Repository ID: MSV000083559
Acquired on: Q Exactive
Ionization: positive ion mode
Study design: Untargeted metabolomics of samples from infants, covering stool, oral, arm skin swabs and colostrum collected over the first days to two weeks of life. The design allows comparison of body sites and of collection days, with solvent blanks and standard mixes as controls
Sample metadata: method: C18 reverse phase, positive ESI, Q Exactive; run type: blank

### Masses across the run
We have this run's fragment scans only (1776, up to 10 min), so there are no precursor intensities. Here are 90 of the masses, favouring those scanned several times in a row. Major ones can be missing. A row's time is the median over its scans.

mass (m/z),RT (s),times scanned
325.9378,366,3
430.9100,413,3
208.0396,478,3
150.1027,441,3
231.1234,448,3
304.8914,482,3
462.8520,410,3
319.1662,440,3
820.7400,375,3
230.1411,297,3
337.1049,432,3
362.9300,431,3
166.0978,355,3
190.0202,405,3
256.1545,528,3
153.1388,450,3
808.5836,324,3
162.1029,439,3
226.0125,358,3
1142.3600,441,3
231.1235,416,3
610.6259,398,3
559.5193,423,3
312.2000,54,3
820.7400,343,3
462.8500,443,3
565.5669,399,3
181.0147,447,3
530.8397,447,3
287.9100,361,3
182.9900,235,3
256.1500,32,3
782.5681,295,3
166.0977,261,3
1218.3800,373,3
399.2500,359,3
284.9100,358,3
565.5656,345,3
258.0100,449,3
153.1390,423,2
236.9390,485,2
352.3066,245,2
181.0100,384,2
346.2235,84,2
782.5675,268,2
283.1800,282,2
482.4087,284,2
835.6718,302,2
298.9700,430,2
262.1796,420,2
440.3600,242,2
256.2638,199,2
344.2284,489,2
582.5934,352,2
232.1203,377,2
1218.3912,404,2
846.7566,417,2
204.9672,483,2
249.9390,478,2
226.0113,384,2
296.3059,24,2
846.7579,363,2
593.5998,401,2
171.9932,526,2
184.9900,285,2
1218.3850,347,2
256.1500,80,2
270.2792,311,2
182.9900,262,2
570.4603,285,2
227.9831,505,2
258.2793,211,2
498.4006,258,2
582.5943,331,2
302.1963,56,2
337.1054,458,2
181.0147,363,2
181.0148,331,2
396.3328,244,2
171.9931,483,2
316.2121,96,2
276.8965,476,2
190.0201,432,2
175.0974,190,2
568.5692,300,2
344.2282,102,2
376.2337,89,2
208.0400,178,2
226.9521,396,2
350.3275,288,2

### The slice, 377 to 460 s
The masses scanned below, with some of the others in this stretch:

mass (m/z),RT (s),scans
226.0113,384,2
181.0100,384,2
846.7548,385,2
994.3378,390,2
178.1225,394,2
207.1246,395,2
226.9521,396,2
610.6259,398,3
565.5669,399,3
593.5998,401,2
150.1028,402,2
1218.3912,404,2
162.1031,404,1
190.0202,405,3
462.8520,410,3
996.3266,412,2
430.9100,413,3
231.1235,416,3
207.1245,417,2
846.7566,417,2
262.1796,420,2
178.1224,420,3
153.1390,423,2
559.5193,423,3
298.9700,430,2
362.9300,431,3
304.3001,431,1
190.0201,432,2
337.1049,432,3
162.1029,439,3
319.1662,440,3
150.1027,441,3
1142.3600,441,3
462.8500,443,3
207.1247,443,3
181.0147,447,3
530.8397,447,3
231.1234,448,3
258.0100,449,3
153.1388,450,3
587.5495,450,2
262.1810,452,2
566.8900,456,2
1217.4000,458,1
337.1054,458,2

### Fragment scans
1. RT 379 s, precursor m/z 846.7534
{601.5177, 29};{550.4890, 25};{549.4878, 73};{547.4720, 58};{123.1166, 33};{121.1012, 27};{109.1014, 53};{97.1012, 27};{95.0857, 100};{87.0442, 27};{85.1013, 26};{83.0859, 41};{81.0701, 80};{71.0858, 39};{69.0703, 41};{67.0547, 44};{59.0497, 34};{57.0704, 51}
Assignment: Lipid: TG 50:3 (C53H96O6, [M+NH4]+).
Peaks:
57.0704: C4H9+
59.0497: C3H7O+
67.0547: C5H7+
69.0703: C5H9+
71.0858: C5H11+
81.0701: C6H9+
83.0859: C6H11+
85.1013: C6H13+
87.0442: C4H7O2+
95.0857: C7H11+
97.1012: C7H13+
109.1014: C8H13+
121.1012: C9H13+
123.1166: C9H15+
547.4720: C35H63O4+
549.4878: C35H65O4+
601.5177: C39H69O4+

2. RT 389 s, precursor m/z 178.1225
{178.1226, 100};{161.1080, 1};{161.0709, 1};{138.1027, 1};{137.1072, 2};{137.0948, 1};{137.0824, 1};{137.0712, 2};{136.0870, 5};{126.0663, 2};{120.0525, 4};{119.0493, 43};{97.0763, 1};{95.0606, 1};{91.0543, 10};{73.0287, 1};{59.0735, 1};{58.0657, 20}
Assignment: Composition C11H16NO+; not identified further. Estimated probability 1.00.
Candidates for C11H16NO [M]+, with the chance of each:
(2-formylphenyl)methyl-trimethylazanium, C[N+](C)(C)Cc1ccccc1C=O: 0.08
(3-formylphenyl)methyl-trimethylazanium, C[N+](C)(C)Cc1cccc(C=O)c1: 0.05
none of these: 0.87
Peaks:
58.0657: C3H8N+ (loss of C8H8O)
91.0543: C7H7+ (loss of C4H9NO)
119.0493: C8H7O+ (loss of C3H9N)
178.1226: C11H16NO+ (precursor)

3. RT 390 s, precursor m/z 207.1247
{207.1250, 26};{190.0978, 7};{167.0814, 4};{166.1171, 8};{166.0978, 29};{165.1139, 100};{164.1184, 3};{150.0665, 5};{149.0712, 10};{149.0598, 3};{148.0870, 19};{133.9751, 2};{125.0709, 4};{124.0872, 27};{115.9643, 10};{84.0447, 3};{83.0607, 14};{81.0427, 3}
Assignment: Composition C10H15N4O+; not identified further. Estimated probability 0.95.
Peaks:
83.0607: C4H7N2+ (loss of C6H8N2O)
124.0872: C6H10N3+ (loss of C4H5NO)
125.0709: C6H9N2O+ (loss of C4H6N2)
148.0870: C8H10N3+ (loss of C2H5NO)
149.0712: C8H9N2O+ (loss of C2H6N2)
150.0665: C7H8N3O+ (loss of C3H7N)
165.1139: C8H13N4+ (loss of C2H2O)
166.0978: C8H12N3O+ (loss of C2H3N)
190.0978: C10H12N3O+ (loss of NH3)
207.1250: C10H15N4O+ (precursor)

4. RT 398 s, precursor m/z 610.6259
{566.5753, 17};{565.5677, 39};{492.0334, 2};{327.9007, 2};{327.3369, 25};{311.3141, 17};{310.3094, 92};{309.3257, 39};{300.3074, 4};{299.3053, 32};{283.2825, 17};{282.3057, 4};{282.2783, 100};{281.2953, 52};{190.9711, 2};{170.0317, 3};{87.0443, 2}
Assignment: Composition C38H80N3O2+; not identified further. Another ion of the same compound would help confirm this. Estimated probability 0.93.
Peaks:
281.2953: C18H37N2+
282.2783: C18H36NO+
299.3053: C18H39N2O+
309.3257: C20H41N2+
327.3369: C20H43N2O+
565.5677: C36H73N2O2+ (loss of C2H7N)

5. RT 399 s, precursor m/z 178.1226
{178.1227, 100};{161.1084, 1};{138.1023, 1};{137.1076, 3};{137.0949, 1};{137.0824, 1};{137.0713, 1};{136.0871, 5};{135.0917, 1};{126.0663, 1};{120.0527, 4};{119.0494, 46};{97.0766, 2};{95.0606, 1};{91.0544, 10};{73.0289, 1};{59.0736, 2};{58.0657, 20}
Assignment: Composition C11H16NO+; not identified further. Estimated probability 1.00.
Candidates for C11H16NO [M]+, with the chance of each:
(2-formylphenyl)methyl-trimethylazanium, C[N+](C)(C)Cc1ccccc1C=O: 0.08
(3-formylphenyl)methyl-trimethylazanium, C[N+](C)(C)Cc1cccc(C=O)c1: 0.05
none of these: 0.87
Peaks:
58.0657: C3H8N+ (loss of C8H8O)
91.0544: C7H7+ (loss of C4H9NO)
119.0494: C8H7O+ (loss of C3H9N)
178.1227: C11H16NO+ (precursor)

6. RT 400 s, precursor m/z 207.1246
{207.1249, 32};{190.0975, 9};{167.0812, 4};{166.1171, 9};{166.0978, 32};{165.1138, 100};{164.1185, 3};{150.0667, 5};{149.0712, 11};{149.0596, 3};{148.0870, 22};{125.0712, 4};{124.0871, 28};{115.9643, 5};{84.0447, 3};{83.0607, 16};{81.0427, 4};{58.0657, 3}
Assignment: Composition C10H15N4O+; not identified further. Estimated probability 0.95.
Peaks:
83.0607: C4H7N2+ (loss of C6H8N2O)
124.0871: C6H10N3+ (loss of C4H5NO)
148.0870: C8H10N3+ (loss of C2H5NO)
149.0712: C8H9N2O+ (loss of C2H6N2)
150.0667: C7H8N3O+ (loss of C3H7N)
165.1138: C8H13N4+ (loss of C2H2O)
166.0978: C8H12N3O+ (loss of C2H3N)
190.0975: C10H12N3O+ (loss of NH3)
207.1249: C10H15N4O+ (precursor)

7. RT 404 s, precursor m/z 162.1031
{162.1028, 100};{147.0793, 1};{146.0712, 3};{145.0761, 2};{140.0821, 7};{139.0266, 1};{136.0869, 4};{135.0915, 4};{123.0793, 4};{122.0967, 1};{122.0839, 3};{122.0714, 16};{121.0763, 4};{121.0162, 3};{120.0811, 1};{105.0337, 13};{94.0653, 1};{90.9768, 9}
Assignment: Likely formula C9H11N3 ([M+H]+, ion C9H12N3+). Estimated probability 0.90.
Peaks:
94.0653: C6H8N+ (loss of C3H4N2)
120.0811: C8H10N+ (loss of CH2N2)
121.0763: C7H9N2+ (loss of C2H3N)
122.0714: C6H8N3+ (loss of C3H4)
122.0839: C7H10N2+•
122.0967: C8H12N+ (loss of CN2)
123.0793: C6H9N3+•
135.0915: C8H11N2+ (loss of HCN)
136.0869: C7H10N3+ (loss of C2H2)
145.0761: C9H9N2+ (loss of NH3)
146.0712: C8H8N3+ (loss of CH4)
162.1028: C9H12N3+ (precursor)

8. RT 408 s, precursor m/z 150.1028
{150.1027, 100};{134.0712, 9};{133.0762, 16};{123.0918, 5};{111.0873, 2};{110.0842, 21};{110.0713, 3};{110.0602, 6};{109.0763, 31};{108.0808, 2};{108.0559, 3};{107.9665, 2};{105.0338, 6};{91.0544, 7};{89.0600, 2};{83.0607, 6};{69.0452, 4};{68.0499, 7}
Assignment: Composition C8H12N3+; not identified further. Estimated probability 1.00.
Peaks:
68.0499: C4H6N+ (loss of C4H6N2)
69.0452: C3H5N2+ (loss of C5H7N)
83.0607: C4H7N2+ (loss of C4H5N)
91.0544: C7H7+ (loss of CH5N3)
108.0559: C5H6N3+ (loss of C3H6)
108.0808: C7H10N+ (loss of CH2N2)
109.0763: C6H9N2+ (loss of C2H3N)
110.0713: C5H8N3+ (loss of C3H4)
123.0918: C7H11N2+ (loss of HCN)
133.0762: C8H9N2+ (loss of NH3)
134.0712: C7H8N3+ (loss of CH4)
150.1027: C8H12N3+ (precursor)

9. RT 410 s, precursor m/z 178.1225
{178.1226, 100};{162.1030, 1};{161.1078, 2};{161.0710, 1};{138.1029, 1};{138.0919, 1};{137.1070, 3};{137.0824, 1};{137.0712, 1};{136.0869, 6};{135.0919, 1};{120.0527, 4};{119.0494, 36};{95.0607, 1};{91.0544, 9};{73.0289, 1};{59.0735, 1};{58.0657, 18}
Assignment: Composition C11H16NO+; not identified further. Estimated probability 1.00.
Candidates for C11H16NO [M]+, with the chance of each:
(2-formylphenyl)methyl-trimethylazanium, C[N+](C)(C)Cc1ccccc1C=O: 0.08
(3-formylphenyl)methyl-trimethylazanium, C[N+](C)(C)Cc1cccc(C=O)c1: 0.05
none of these: 0.87
Peaks:
58.0657: C3H8N+ (loss of C8H8O)
91.0544: C7H7+ (loss of C4H9NO)
119.0494: C8H7O+ (loss of C3H9N)
178.1226: C11H16NO+ (precursor)

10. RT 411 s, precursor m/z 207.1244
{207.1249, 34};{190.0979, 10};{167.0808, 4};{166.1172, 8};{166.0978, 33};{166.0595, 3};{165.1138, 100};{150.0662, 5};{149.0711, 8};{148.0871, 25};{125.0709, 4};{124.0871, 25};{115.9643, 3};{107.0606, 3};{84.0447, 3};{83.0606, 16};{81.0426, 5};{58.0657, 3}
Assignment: Composition C10H15N4O+; not identified further. Estimated probability 1.00.
Peaks:
83.0606: C4H7N2+ (loss of C6H8N2O)
124.0871: C6H10N3+ (loss of C4H5NO)
125.0709: C6H9N2O+ (loss of C4H6N2)
148.0871: C8H10N3+ (loss of C2H5NO)
149.0711: C8H9N2O+ (loss of C2H6N2)
150.0662: C7H8N3O+ (loss of C3H7N)
165.1138: C8H13N4+ (loss of C2H2O)
166.0978: C8H12N3O+ (loss of C2H3N)
190.0979: C10H12N3O+ (loss of NH3)
207.1249: C10H15N4O+ (precursor)

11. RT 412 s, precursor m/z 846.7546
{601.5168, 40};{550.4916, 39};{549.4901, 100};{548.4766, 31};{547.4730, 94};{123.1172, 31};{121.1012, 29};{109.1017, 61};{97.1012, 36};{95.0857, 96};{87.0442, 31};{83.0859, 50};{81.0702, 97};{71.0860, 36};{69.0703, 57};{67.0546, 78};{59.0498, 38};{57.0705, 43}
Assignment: Level 3: TG 50:3 | C53H96O6 | [M+NH4]+.
Peaks:
57.0705: C4H9+
59.0498: C3H7O+
67.0546: C5H7+
69.0703: C5H9+
71.0860: C5H11+
81.0702: C6H9+
83.0859: C6H11+
87.0442: C4H7O2+
95.0857: C7H11+
97.1012: C7H13+
109.1017: C8H13+
121.1012: C9H13+
123.1172: C9H15+
547.4730: C35H63O4+
549.4901: C35H65O4+

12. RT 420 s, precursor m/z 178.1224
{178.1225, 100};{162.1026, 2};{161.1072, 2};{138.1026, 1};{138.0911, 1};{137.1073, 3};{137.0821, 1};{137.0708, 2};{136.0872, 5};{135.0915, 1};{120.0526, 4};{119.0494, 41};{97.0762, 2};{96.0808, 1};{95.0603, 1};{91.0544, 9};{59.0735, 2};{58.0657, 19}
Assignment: Composition C11H16NO+; not identified further. Estimated probability 1.00.
Candidates for C11H16NO [M]+, with the chance of each:
(2-formylphenyl)methyl-trimethylazanium, C[N+](C)(C)Cc1ccccc1C=O: 0.08
(3-formylphenyl)methyl-trimethylazanium, C[N+](C)(C)Cc1cccc(C=O)c1: 0.05
none of these: 0.87
Peaks:
58.0657: C3H8N+ (loss of C8H8O)
91.0544: C7H7+ (loss of C4H9NO)
119.0494: C8H7O+ (loss of C3H9N)
178.1225: C11H16NO+ (precursor)

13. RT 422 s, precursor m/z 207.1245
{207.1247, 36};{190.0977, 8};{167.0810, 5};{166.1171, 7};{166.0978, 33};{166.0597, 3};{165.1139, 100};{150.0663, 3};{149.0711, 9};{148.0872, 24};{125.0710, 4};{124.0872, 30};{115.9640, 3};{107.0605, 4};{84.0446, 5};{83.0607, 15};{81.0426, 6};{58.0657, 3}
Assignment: Composition C10H15N4O+; not identified further. Estimated probability 0.95.
Peaks:
83.0607: C4H7N2+ (loss of C6H8N2O)
84.0446: C4H6NO+ (loss of C6H9N3)
124.0872: C6H10N3+ (loss of C4H5NO)
125.0710: C6H9N2O+ (loss of C4H6N2)
148.0872: C8H10N3+ (loss of C2H5NO)
149.0711: C8H9N2O+ (loss of C2H6N2)
165.1139: C8H13N4+ (loss of C2H2O)
166.0978: C8H12N3O+ (loss of C2H3N)
190.0977: C10H12N3O+ (loss of NH3)
207.1247: C10H15N4O+ (precursor)

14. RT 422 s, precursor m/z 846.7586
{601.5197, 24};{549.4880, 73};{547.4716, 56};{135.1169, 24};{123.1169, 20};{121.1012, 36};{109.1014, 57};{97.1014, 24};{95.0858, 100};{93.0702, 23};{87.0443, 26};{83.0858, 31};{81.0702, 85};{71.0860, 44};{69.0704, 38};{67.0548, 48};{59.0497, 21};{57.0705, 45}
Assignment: [M+NH4]+ of TG 50:3, C53H96O6 (rule-based lipid annotation).
Peaks:
57.0705: C4H9+
59.0497: C3H7O+
67.0548: C5H7+
69.0704: C5H9+
71.0860: C5H11+
81.0702: C6H9+
83.0858: C6H11+
87.0443: C4H7O2+
93.0702: C7H9+
95.0858: C7H11+
97.1014: C7H13+
109.1014: C8H13+
121.1012: C9H13+
123.1169: C9H15+
135.1169: C10H15+
547.4716: C35H63O4+
549.4880: C35H65O4+
601.5197: C39H69O4+

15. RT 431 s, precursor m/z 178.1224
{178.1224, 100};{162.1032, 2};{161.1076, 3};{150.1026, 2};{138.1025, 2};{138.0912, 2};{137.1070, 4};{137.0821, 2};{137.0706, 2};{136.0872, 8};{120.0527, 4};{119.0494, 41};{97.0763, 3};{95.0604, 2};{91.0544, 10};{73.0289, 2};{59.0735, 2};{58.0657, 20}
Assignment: Composition C11H16NO+; not identified further. Estimated probability 1.00.
Candidates for C11H16NO [M]+, with the chance of each:
(2-formylphenyl)methyl-trimethylazanium, C[N+](C)(C)Cc1ccccc1C=O: 0.08
(3-formylphenyl)methyl-trimethylazanium, C[N+](C)(C)Cc1cccc(C=O)c1: 0.05
none of these: 0.87
Peaks:
58.0657: C3H8N+ (loss of C8H8O)
91.0544: C7H7+ (loss of C4H9NO)
119.0494: C8H7O+ (loss of C3H9N)
138.0912: C8H12NO+ (loss of C3H4)
178.1224: C11H16NO+ (precursor)

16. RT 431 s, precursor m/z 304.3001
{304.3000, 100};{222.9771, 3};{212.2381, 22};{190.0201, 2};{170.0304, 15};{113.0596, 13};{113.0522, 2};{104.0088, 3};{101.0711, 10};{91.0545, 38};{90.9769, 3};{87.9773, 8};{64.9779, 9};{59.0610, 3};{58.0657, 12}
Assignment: Benzododecinium, CCCCCCCCCCCC[N+](C)(C)Cc1ccccc1 or a close isomer (C21H38N, [M]+). Estimated probability 0.95. Class: Benzene and substituted derivatives.
Peaks:
58.0657: C3H8N+
91.0545: C7H7+
212.2381: C14H30N+ (loss of C7H8)
304.3000: C21H38N+ (precursor)

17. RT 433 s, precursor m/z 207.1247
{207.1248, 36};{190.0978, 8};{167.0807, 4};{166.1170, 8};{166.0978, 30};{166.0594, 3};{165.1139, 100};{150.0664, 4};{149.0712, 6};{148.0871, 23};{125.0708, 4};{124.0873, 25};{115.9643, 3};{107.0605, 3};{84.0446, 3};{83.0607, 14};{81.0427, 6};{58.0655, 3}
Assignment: Composition C10H15N4O+; not identified further. Estimated probability 0.95.
Peaks:
83.0607: C4H7N2+ (loss of C6H8N2O)
124.0873: C6H10N3+ (loss of C4H5NO)
125.0708: C6H9N2O+ (loss of C4H6N2)
148.0871: C8H10N3+ (loss of C2H5NO)
149.0712: C8H9N2O+ (loss of C2H6N2)
165.1139: C8H13N4+ (loss of C2H2O)
166.0978: C8H12N3O+ (loss of C2H3N)
190.0978: C10H12N3O+ (loss of NH3)
207.1248: C10H15N4O+ (precursor)

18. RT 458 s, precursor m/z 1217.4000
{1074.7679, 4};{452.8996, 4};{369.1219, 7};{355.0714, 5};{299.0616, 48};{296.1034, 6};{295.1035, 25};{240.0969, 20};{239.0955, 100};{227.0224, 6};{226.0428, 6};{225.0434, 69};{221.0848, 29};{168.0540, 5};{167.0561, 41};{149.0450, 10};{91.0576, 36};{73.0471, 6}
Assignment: Reads as siloxane background ion. Estimated probability 0.95.

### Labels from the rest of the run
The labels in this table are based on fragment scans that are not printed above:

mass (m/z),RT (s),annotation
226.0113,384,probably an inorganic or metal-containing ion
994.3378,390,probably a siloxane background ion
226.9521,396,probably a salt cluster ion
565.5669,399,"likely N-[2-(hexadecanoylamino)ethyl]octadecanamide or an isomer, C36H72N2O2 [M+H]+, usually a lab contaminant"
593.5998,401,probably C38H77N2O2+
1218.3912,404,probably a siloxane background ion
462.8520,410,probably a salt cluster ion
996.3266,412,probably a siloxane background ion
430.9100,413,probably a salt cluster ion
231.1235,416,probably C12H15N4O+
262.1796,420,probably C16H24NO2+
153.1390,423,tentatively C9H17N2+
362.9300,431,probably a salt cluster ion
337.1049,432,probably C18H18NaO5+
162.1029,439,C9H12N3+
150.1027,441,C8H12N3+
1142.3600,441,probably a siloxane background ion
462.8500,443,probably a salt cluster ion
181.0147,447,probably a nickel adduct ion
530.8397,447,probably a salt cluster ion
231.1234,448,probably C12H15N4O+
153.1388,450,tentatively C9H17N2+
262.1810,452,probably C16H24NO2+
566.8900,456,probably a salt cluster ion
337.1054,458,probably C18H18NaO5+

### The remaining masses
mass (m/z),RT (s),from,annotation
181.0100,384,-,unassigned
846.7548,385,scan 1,"TG 50:3, C53H96O6 [M+NH4]+"
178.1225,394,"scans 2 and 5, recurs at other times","C11H16NO+ (perhaps background, or a peak's tail)"
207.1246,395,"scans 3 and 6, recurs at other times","C10H15N4O+ (perhaps background, or a peak's tail)"
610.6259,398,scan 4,probably C38H80N3O2+
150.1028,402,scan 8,C8H12N3+
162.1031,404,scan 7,probably C9H11N3 [M+H]+
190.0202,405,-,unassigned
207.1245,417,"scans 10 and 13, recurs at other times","C10H15N4O+ (perhaps background, or a peak's tail)"
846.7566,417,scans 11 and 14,"TG 50:3, C53H96O6 [M+NH4]+"
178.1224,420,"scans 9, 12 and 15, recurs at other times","C11H16NO+ (perhaps background, or a peak's tail)"
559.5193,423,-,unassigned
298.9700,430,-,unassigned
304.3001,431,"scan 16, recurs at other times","Benzododecinium or an isomer, C21H38N [M]+, usually a lab contaminant (perhaps background, or a peak's tail)"
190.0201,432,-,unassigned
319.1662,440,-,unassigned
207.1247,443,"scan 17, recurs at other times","C10H15N4O+ (perhaps background, or a peak's tail)"
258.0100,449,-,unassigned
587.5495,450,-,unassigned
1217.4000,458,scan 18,probably a siloxane background ion